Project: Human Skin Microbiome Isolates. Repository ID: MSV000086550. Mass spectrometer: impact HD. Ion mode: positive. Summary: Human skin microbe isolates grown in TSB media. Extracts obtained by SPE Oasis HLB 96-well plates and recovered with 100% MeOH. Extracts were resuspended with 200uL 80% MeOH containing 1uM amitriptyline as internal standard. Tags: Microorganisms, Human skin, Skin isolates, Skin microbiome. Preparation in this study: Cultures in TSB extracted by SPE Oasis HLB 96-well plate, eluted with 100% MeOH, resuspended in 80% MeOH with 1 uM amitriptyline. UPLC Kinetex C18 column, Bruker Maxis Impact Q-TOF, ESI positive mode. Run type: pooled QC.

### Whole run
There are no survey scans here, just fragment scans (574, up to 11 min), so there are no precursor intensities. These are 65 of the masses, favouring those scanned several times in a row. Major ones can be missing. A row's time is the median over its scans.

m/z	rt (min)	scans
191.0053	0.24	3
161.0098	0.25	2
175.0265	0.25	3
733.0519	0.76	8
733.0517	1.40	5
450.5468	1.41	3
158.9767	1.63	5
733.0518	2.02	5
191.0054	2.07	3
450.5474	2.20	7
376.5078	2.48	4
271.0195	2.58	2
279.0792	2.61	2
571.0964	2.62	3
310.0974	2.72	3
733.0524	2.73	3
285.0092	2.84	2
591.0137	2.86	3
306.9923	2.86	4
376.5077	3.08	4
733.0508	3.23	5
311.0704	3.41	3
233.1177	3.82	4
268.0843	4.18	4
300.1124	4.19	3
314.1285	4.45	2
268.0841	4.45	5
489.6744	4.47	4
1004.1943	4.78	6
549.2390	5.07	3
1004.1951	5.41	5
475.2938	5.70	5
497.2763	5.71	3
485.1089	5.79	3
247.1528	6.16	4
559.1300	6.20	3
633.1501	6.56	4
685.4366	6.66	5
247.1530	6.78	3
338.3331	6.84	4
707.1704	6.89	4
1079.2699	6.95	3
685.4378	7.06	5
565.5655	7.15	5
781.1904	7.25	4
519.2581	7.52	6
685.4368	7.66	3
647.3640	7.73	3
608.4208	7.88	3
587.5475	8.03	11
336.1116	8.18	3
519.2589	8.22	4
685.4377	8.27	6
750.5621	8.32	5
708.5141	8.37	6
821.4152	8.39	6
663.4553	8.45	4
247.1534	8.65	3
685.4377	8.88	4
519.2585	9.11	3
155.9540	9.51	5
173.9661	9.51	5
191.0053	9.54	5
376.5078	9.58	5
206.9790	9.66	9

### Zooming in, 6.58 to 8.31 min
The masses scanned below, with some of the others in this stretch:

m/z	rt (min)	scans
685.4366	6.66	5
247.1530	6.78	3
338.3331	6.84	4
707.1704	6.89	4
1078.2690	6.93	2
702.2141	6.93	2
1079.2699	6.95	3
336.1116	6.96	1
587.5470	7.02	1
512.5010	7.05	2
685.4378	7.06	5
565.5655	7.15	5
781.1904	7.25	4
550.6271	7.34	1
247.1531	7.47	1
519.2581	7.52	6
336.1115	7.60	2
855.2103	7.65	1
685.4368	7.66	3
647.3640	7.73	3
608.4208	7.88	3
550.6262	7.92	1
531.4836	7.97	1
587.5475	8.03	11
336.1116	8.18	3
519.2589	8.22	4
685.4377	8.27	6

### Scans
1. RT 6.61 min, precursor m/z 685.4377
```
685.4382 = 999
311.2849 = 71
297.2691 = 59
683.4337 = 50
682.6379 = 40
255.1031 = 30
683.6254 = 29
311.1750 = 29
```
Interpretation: Best ion formula, uncertain: C42H63NaO4P+. A better scan would help confirm this.

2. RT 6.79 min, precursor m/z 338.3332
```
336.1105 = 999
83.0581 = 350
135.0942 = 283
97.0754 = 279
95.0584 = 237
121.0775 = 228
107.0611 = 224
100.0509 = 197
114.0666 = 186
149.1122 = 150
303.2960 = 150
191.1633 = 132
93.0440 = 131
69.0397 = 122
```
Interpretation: Neutral losses: H2O + NH3 to 303.2960.

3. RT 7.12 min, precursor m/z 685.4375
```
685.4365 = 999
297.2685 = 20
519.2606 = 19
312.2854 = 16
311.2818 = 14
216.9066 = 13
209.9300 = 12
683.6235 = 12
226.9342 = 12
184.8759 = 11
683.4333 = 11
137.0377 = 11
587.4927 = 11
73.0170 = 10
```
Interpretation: Best ion formula, uncertain: C37H67O7P2+. A better scan would help confirm this.

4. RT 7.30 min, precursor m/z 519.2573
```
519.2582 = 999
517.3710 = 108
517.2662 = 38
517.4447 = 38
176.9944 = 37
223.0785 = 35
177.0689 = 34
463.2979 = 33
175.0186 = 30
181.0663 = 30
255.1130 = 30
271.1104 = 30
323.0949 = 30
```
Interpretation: Best ion formula, uncertain: C27H34F3N4O3+. A better scan would help confirm this. Confidence 0.63.
Fragment ions:
- 177.0689: C9H8FN3+•
- 223.0785: C10H9F2N4+
- 271.1104: C18H13N3+•
- 323.0949: C14H13F2N4O3+
- 519.2582: C27H34F3N4O3+ (precursor)

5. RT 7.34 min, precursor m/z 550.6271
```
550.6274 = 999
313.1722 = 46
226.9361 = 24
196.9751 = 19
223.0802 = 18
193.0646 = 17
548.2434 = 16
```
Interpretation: Reads as inorganic or metal-containing ion. A better scan would help confirm this. Confidence 0.78.

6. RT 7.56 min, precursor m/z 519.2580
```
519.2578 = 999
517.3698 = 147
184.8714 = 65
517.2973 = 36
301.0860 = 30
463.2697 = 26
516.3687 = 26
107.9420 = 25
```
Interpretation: Best ion formula, uncertain: C27H34F3N4O3+. A better scan would help confirm this.

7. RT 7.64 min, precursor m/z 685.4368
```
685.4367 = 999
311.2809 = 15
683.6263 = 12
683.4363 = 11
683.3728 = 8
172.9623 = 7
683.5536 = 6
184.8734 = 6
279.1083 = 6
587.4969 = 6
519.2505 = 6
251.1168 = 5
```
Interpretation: The ion is C42H63NaO4P+. Another ion of the same compound would help confirm this.

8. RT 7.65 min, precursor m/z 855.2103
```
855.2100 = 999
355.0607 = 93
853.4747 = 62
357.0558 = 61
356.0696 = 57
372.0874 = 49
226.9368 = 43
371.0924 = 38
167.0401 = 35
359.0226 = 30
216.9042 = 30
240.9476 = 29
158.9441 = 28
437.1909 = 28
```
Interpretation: Best ion formula, uncertain: C42H40NaO18+. A better scan would help confirm this. Confidence 0.76.
Fragment ions:
- 359.0226: C11H12NaO12+
- 371.0924: C23H15O5+
- 437.1909: C33H25O+
- 855.2100: C42H40NaO18+ (precursor)

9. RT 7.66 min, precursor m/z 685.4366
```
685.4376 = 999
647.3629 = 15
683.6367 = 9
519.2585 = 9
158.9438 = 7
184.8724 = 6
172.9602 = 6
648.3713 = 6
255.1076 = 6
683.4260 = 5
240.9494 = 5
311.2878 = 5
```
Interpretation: The ion is C42H63NaO4P+. Another ion of the same compound would help confirm this.

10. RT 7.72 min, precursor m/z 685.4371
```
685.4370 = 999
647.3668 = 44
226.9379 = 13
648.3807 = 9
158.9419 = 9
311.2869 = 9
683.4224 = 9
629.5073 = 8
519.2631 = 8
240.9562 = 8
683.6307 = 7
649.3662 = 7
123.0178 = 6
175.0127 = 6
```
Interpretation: Best ion formula, uncertain: C42H63NaO4P+. Another ion of the same compound would help confirm this.

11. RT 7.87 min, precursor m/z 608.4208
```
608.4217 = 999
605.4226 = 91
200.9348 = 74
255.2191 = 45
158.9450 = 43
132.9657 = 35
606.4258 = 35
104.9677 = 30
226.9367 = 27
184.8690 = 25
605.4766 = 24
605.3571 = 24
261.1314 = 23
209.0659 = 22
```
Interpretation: Best ion formula, uncertain: C31H64NO6P2+. A better scan would help confirm this.

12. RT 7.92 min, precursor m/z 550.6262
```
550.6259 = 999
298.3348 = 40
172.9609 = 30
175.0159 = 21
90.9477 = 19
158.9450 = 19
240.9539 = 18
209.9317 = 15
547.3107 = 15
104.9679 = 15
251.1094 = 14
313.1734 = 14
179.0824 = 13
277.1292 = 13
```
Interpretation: Reads as inorganic or metal-containing ion. A better scan would help confirm this. Confidence 0.78.

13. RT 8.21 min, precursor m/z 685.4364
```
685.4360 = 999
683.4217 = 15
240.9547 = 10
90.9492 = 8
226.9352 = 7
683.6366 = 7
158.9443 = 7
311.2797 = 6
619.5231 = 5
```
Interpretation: The ion is C42H63NaO4P+. Another ion of the same compound would help confirm this.

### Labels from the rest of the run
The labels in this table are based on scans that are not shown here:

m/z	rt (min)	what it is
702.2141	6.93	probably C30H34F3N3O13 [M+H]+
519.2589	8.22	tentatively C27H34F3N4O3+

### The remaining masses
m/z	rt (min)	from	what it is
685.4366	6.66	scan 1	tentatively C42H63NaO4P+
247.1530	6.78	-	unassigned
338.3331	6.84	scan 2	unassigned
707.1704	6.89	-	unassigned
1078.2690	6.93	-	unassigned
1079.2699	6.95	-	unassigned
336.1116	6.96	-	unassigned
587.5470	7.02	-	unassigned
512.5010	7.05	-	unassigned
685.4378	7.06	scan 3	tentatively C37H67O7P2+
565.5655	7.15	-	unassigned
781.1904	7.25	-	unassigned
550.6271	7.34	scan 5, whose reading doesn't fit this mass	unassigned
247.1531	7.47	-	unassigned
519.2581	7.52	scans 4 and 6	tentatively C27H34F3N4O3+
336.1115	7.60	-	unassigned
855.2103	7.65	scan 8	tentatively C42H40NaO18+
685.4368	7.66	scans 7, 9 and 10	probably C42H63NaO4P+
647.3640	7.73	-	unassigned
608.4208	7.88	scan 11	tentatively C31H64NO6P2+
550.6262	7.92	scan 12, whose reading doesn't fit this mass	unassigned
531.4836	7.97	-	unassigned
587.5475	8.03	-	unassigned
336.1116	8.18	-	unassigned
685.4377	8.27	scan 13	probably C42H63NaO4P+